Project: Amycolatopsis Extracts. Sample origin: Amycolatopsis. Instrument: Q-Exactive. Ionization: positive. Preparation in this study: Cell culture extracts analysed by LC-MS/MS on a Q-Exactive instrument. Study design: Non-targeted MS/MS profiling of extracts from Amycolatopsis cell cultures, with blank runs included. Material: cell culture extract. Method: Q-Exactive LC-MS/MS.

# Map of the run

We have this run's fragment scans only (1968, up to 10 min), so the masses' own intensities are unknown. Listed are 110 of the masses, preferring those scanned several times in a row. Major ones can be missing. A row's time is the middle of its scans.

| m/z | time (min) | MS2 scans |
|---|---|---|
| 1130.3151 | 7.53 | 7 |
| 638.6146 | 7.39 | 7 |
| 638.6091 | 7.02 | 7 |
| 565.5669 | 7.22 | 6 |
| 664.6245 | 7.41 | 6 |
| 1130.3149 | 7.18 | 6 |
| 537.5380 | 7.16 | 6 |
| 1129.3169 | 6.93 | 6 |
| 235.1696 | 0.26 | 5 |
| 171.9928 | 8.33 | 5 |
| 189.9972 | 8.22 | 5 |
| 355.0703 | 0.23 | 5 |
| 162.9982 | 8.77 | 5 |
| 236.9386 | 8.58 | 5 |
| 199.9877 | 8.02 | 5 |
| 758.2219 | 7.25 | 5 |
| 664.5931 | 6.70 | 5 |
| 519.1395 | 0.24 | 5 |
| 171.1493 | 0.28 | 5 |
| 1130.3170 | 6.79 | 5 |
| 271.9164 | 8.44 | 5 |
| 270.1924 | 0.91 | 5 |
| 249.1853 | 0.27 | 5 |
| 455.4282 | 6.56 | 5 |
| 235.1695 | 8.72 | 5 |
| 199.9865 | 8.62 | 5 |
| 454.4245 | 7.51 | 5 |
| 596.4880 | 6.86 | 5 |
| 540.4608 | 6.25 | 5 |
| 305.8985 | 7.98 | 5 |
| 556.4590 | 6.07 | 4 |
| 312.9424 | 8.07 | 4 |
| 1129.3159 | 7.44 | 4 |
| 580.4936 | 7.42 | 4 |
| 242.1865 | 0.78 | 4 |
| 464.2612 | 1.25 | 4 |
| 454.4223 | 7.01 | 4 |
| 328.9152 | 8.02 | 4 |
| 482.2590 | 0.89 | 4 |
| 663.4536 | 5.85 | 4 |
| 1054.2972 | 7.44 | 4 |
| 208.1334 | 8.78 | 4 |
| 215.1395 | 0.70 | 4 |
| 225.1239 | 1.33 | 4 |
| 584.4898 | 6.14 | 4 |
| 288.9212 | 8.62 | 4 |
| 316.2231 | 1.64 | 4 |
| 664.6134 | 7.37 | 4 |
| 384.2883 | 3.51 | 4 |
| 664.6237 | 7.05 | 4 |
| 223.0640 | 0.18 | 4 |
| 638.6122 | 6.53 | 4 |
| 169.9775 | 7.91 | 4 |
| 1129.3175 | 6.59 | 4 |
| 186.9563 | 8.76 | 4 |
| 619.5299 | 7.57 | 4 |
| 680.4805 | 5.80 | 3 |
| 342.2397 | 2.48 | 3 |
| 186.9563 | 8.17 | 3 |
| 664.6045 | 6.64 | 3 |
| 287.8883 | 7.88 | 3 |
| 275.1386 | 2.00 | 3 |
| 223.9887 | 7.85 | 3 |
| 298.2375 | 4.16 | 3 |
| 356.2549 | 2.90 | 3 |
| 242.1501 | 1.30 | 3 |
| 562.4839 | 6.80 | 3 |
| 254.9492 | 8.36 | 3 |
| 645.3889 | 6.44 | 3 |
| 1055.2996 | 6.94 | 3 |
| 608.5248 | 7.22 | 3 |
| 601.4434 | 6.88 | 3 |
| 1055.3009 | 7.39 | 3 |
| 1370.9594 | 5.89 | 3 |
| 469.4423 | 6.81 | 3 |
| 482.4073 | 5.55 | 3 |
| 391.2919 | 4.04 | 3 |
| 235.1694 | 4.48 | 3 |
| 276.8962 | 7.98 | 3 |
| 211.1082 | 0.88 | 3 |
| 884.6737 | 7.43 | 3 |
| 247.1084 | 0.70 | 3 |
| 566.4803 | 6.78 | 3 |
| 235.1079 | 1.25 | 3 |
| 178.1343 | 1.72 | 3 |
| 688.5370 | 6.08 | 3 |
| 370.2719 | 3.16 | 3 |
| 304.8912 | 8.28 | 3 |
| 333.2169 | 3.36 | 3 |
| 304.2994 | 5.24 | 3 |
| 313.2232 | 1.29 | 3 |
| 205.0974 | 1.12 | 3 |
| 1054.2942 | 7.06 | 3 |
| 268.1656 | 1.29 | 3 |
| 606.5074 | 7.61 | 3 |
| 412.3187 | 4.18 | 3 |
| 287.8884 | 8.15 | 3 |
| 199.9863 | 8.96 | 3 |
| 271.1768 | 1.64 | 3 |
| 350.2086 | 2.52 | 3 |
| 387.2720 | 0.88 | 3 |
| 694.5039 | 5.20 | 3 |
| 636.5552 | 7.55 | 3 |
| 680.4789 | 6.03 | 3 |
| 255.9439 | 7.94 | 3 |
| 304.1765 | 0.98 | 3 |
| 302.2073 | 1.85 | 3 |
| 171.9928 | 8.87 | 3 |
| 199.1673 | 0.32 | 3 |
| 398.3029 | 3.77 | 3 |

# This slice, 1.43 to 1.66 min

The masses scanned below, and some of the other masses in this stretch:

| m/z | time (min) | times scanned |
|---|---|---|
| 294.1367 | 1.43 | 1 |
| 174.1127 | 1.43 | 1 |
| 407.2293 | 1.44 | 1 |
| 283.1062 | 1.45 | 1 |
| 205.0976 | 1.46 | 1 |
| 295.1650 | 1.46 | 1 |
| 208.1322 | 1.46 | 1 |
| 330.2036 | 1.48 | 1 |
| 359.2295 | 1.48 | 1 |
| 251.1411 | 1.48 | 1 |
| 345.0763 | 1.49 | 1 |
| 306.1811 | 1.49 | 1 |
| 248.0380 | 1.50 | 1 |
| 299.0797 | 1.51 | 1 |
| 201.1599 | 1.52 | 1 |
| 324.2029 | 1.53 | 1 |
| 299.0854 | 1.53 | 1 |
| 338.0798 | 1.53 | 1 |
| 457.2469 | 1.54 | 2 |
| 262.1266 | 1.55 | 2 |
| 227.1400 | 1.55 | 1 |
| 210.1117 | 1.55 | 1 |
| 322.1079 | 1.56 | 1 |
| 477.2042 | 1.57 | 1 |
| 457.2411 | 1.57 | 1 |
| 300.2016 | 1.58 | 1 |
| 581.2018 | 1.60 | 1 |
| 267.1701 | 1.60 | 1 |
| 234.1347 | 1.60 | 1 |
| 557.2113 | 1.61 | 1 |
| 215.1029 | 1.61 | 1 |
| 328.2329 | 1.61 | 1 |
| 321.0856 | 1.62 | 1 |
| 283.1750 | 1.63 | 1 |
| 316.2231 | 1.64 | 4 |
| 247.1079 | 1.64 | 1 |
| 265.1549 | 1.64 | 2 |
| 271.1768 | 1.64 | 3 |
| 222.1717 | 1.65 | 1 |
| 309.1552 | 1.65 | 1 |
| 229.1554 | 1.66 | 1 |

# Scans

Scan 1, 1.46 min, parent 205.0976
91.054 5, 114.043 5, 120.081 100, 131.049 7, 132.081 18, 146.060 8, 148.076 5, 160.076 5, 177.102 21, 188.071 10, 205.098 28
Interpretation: The ion is C11H13N2O2+. (p = 1.00). Class: Carboxylic acids and derivatives.
Peaks:
  91.054: C7H7+
  120.081: C8H10N+ (C3H3NO2 lost)
  131.049: C9H7O+ (C2H6N2O lost)
  132.081: C9H10N+ (C2H3NO2 lost)
  146.060: C9H8NO+ (C2H5NO lost)
  148.076: C9H10NO+ (C2H3NO lost)
  160.076: C10H10NO+ (CH3NO lost)
  177.102: C10H13N2O+ (CO lost)
  188.071: C11H10NO2+ (NH3 lost)
  205.098: precursor

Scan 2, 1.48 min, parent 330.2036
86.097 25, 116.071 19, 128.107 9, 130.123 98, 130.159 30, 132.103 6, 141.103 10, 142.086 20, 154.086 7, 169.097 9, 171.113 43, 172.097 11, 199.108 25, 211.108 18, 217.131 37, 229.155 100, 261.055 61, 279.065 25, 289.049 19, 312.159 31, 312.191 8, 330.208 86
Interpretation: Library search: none. No formula scored well. Small ions: 171.113 C8H15N2O2+, 169.097 C8H13N2O2+, 141.103 C7H13N2O+, 132.103 C6H14NO2+, 130.159 C8H20N+, 130.123 C7H16NO+, 116.071 C5H10NO2+, 86.097 C5H12N+. Possible markers: 86.097 (leucine or isoleucine immonium).

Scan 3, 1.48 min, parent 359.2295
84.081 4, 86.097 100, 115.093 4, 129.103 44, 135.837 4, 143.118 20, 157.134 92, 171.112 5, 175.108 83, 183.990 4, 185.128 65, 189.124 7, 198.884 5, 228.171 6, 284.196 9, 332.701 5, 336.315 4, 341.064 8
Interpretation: C16H31N4O5+; most likely C16H30N4O5 as [M+H]+. No structure assigned. (p = 0.98). Class: Polypeptides.
Peaks:
  84.081: C5H10N+
  86.097: C5H12N+
  129.103: C6H13N2O+
  143.118: C7H15N2O+
  157.134: C8H17N2O+
  171.112: C8H15N2O2+
  175.108: C7H15N2O3+
  185.128: C9H17N2O2+
  189.124: C8H17N2O3+
  228.171: C11H22N3O2+
  284.196: C14H26N3O3+ (C2H5NO2 lost)

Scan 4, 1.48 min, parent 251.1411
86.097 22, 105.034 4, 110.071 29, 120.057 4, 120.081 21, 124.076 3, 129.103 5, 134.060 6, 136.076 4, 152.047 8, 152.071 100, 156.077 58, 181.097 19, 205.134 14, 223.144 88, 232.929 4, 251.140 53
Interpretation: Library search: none. No formula scored well. Small ions: 152.071 C8H10NO2+, 120.081 C8H10N+, 86.097 C5H12N+. Possible markers: 120.081 (phenylalanine immonium), 86.097 (leucine or isoleucine immonium).

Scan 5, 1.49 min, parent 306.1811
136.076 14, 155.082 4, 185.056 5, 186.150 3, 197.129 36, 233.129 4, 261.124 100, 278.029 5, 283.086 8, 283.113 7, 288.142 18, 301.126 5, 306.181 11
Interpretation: The ion is C16H24N3O3+. Another ion of the same compound would help confirm this. (p = 0.95).
Peaks:
  136.076: C8H10NO+
  197.129: C10H17N2O2+
  261.124: C14H17N2O3+ (C2H7N lost)
  306.181: precursor

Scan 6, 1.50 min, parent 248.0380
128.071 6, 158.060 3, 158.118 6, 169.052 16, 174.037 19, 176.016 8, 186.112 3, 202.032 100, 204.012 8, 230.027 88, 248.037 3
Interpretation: The ion is C12H10NO3S+. (p = 0.95).
Peaks:
  169.052: C11H7NO+•
  174.037: C10H8NS+ (C2H2O3 lost)
  176.016: C9H6NOS+ (C3H4O2 lost)
  202.032: C11H8NOS+ (CH2O2 lost)
  204.012: C10H6NO2S+ (C2H4O lost)
  230.027: C12H8NO2S+ (H2O lost)
  248.037: precursor

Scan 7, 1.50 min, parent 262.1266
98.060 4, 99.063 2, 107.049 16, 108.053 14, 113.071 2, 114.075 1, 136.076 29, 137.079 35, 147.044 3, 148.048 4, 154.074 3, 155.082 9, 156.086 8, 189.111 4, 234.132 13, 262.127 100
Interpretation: Tentative composition C14H17N2O3+. What was isolated is the M+1 isotope of that ion. (p = 0.87)

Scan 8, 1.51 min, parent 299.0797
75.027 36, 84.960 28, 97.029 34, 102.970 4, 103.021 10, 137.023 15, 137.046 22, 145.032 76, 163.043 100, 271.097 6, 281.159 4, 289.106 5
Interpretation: Tentative: 5'-Methylthioinosine (C11H14N4O4S, [M+H]+), CSCC1OC(n2cnc3c(=O)[nH]cnc32)C(O)C1O, or a close isomer. (Nucleosides, nucleotides, and analogues > 5-deoxyribonucleosides).
Peaks:
  75.027: C3H7S+
  97.029: C5H5O2+
  103.021: C4H7OS+
  137.046: C5H5N4O+
  145.032: C6H9O2S+
  163.043: C6H11O3S+

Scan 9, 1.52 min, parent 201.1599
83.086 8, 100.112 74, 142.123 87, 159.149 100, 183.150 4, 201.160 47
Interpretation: Level 2: N,n'-diacetyl-1,6-diaminohexane | C10H20N2O2 | [M+H]+ | CC(=O)NCCCCCCNC(C)=O. Belongs to Organic acids and derivatives / Carboxylic acids and derivatives.
Peaks:
  83.086: C6H11+
  100.112: C6H14N+
  142.123: C8H16NO+ (piece *CCCCCCNC(C)=O)
  159.149: C8H19N2O+ (C2H2O lost)
  183.150: C10H19N2O+ (H2O lost)
  201.160: precursor

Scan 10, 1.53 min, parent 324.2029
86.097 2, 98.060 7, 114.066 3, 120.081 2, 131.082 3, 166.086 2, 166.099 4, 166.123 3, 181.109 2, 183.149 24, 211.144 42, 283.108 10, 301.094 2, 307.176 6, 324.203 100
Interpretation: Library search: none. Ranked ion formulas (unconfirmed): C15H26N5O3+, score 0.83. If right, neutral C15H25N5O3, [M+H]+. Assuming C15H26N5O3+: assigned product ions: 307.176 C15H23N4O3+, 211.144 C11H19N2O2+, 183.149 C10H19N2O+, 181.109 C8H13N4O+, 166.123 C10H16NO+, 166.086 C9H12NO2+, 131.082 C5H11N2O2+, 120.081 C8H10N+, 114.066 C4H8N3O+, 98.060 C5H8NO+, 86.097 C5H12N+. Precursor loses NH3 to 307.176.

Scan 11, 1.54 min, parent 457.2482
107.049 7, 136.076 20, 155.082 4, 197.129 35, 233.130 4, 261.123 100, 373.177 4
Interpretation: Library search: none. Ranked ion formulas (unconfirmed): C29H33N2O3+, score 0.38; C21H37N4O5S+, score 0.13. Small ions: 136.076 C8H10NO+, 107.049 C7H7O+. Possible markers: 136.076 (tyrosine immonium).

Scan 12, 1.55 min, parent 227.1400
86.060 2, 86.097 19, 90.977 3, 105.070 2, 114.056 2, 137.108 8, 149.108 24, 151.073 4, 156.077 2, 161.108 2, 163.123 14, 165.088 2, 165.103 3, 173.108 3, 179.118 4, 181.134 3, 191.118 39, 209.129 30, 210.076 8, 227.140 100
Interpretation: C11H19N2O3+; most likely C11H18N2O3 as [M+H]+. No structure assigned. (p = 0.97). Class: Diazines.
Peaks:
  86.060: C4H8NO+
  86.097: C5H12N+
  105.070: C8H9+
  114.056: C5H8NO2+
  137.108: C8H13N2+ (C3H6O3 lost)
  149.108: C9H13N2+ (C2H6O3 lost)
  161.108: C10H13N2+
  163.123: C10H15N2+ (CH2O2 + H2O lost)
  165.103: C9H13N2O+ (C2H6O2 lost)
  173.108: C11H13N2+ (3 H2O lost)
  179.118: C10H15N2O+ (CH4O2 lost)
  181.134: C10H17N2O+ (CH2O2 lost)
  191.118: C11H15N2O+ (2 H2O lost)
  209.129: C11H17N2O2+ (H2O lost)
  227.140: precursor
Structure candidates for C11H18N2O3 [M+H]+, most likely first:
  0.12 Cc1nc(C)c(CC(O)C(O)CO)nc1C (in silico)
  0.88 something else

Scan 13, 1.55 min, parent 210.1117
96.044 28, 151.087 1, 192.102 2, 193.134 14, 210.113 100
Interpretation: Tentative composition C11H16NO3+. This scan alone may not settle the call. (p = 0.71).
Peaks:
  96.044: C5H6NO+
  192.102: C11H14NO2+ (H2O lost)
  210.113: precursor

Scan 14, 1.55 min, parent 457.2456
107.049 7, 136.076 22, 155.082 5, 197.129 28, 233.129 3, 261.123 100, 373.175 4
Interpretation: [M+H]+ of C24H32N4O5; a weak lead is Mabetailiamide, CC(C)C1NC(=O)C2CCCN2C(=O)C(Cc2ccc(O)cc2)NC(=O)C2CCCN2C1=O or something close to it. (p = 0.59). Class: Carboxylic acids and derivatives.
Peaks:
  107.049: C7H7O+
  136.076: C8H10NO+
  155.082: C7H11N2O2+
  197.129: C10H17N2O2+
  261.123: C14H17N2O3+

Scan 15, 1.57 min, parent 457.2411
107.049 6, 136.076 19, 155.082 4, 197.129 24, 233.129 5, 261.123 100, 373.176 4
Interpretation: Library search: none. No formula scored well. Small ions: 136.076 C8H10NO+. Possible markers: 136.076 (tyrosine immonium).

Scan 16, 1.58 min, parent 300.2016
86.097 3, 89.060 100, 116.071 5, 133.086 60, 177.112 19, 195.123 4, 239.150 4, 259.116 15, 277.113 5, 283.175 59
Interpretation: Hexaethylene glycol, OCCOCCOCCOCCOCCOCCO; C12H26O7, [M+NH4]+. No standard was run. (p = 0.93). Class: Organooxygen compounds.
Peaks:
  89.060: C4H9O2+ (piece *CCOCCO)
  133.086: C6H13O3+ (piece *CCOCCOCCO)
  195.123: C8H19O5+ (piece *OCCOCCOCCOCCO)
  239.150: C10H23O6+ (piece *OCCOCCOCCOCCOCCO)
  283.175: C12H27O7+ (NH3 lost)
Structure candidates for C12H26O7 [M+NH4]+, most likely first:
  0.93 Hexaethylene glycol, OCCOCCOCCOCCOCCOCCO
  0.07 something else

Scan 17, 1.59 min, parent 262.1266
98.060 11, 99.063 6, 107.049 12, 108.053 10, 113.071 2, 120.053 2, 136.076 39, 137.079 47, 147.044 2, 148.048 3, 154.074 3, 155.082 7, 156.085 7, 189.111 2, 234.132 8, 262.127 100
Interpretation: The ion is C14H17N2O3+. (p = 0.94) Class: Carboxylic acids and derivatives. What was isolated is the M+1 isotope of that ion.

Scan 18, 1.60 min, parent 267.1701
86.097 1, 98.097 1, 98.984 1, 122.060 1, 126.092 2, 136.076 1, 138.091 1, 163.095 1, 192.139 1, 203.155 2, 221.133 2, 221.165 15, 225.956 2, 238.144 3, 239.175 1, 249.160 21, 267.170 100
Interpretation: C14H23N2O3+; most likely C14H22N2O3 as [M+H]+. No structure assigned. (p = 0.86).
Peaks:
  98.097: C6H12N+
  122.060: C7H8NO+
  126.092: C7H12NO+
  136.076: C8H10NO+
  138.091: C8H12NO+
  192.139: C12H18NO+ (C2H5NO2 lost)
  203.155: C13H19N2+ (CH2O2 + H2O lost)
  221.165: C13H21N2O+ (CH2O2 lost)
  238.144: C13H20NO3+ (CH3N lost)
  239.175: C13H23N2O2+ (CO lost)
  249.160: C14H21N2O2+ (H2O lost)
  267.170: precursor

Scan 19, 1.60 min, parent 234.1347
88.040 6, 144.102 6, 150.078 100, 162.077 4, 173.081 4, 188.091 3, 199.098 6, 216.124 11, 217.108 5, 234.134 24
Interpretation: C11H16N5O+; most likely C11H15N5O as [M+H]+. No structure assigned. (p = 0.96). Class: Imidazopyrimidines.
Peaks:
  150.078: C6H8N5+ (C5H8O lost)
  199.098: C11H11N4+ (H2O + NH3 lost)
  216.124: C11H14N5+ (H2O lost)
  217.108: C11H13N4O+ (NH3 lost)
  234.134: precursor

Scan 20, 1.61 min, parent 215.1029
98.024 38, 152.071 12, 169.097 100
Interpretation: C9H15N2O4+; most likely C9H14N2O4 as [M+H]+. No structure assigned. (p = 0.99). Class: Carboxylic acids and derivatives.
Peaks:
  98.024: C4H4NO2+
  152.071: C8H10NO2+ (CH5NO2 lost)
  169.097: C8H13N2O2+ (CH2O2 lost)
Structure candidates for C9H14N2O4 [M+H]+, most likely first:
  0.21 CC(C)C(NC(=O)C=CC(N)=O)C(=O)O (in silico)
  0.79 something else

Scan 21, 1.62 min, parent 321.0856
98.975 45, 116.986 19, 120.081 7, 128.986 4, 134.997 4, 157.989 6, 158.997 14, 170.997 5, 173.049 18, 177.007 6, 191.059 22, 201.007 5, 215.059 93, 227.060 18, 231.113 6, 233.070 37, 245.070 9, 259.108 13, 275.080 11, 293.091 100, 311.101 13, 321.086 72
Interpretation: Probably not a sample metabolite as such: calcium adduct ion, CaC11H21O8+. (p = 0.78)

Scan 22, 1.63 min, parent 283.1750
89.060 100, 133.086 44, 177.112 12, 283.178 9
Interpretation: Comes out with scan 16, and together they fit one molecule, C12H26O7, as [M+NH4]+ there and [M+H]+ here. Hexaethylene glycol, OCCOCCOCCOCCOCCOCCO; C12H26O7, [M+H]+. No standard was run. (p = 0.93). Class: Organooxygen compounds.
Peaks:
  89.060: C4H9O2+ (piece *CCOCCO)
  133.086: C6H13O3+ (piece *CCOCCOCCO)
  177.112: C8H17O4+ (piece *CCOCCOCCOCCO)
  283.178: precursor
Structure candidates for C12H26O7 [M+H]+, most likely first:
  0.93 Hexaethylene glycol, OCCOCCOCCOCCOCCOCCO
  0.07 something else

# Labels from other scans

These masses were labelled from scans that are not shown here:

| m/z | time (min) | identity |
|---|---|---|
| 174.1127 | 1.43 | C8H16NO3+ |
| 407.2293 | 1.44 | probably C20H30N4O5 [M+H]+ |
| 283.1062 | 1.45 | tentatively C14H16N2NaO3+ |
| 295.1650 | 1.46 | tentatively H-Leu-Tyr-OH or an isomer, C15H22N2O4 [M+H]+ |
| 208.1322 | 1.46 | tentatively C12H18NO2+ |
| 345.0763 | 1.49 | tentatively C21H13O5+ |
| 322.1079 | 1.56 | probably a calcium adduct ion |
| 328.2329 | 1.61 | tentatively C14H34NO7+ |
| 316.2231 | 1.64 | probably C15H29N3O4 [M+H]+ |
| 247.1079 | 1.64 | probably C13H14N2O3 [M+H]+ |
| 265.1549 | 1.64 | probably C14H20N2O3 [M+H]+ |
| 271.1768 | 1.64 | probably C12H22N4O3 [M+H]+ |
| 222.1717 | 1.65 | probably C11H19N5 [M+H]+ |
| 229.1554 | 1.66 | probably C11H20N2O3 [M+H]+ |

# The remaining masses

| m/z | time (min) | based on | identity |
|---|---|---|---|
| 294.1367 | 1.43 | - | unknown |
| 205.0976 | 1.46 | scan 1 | C11H13N2O2+ |
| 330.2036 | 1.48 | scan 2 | unknown |
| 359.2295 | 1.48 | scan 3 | probably C16H30N4O5 [M+H]+ |
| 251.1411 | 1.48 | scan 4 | unknown |
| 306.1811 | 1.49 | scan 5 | probably C16H24N3O3+ |
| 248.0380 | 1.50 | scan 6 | C12H10NO3S+ |
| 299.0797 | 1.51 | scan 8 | tentatively 5'-Methylthioinosine or an isomer, C11H14N4O4S [M+H]+ |
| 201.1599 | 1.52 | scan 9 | putatively N,n'-diacetyl-1,6-diaminohexane, C10H20N2O2 [M+H]+ |
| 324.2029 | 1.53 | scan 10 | unknown |
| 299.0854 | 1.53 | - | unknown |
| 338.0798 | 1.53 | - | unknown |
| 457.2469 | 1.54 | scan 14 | tentatively Mabetailiamide or an isomer, C24H32N4O5 [M+H]+ |
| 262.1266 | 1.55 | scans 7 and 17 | perhaps an isotope peak of C14H17N2O3+ |
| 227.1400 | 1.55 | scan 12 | probably C11H18N2O3 [M+H]+ |
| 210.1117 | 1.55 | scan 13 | tentatively C11H16NO3+ |
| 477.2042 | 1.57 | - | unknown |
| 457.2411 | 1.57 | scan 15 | unknown |
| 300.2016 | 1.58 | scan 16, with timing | probably [M+NH4]+ of the molecule that gives 283.1750 (Hexaethylene glycol), usually a lab contaminant |
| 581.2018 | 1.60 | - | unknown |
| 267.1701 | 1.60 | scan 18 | probably C14H22N2O3 [M+H]+ |
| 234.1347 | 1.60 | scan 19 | probably C11H15N5O [M+H]+ |
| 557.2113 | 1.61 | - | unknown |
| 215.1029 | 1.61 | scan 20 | probably C9H14N2O4 [M+H]+ |
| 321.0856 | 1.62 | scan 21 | probably a calcium adduct ion |
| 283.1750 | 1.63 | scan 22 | Hexaethylene glycol, C12H26O7 [M+H]+, usually a lab contaminant |
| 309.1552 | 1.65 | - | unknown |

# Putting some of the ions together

- At 1.63 min, 2 masses probably come from one molecule, Hexaethylene glycol (C12H26O7), usually a lab contaminant: 283.1750 [M+H]+ and 300.2016 [M+NH4]+.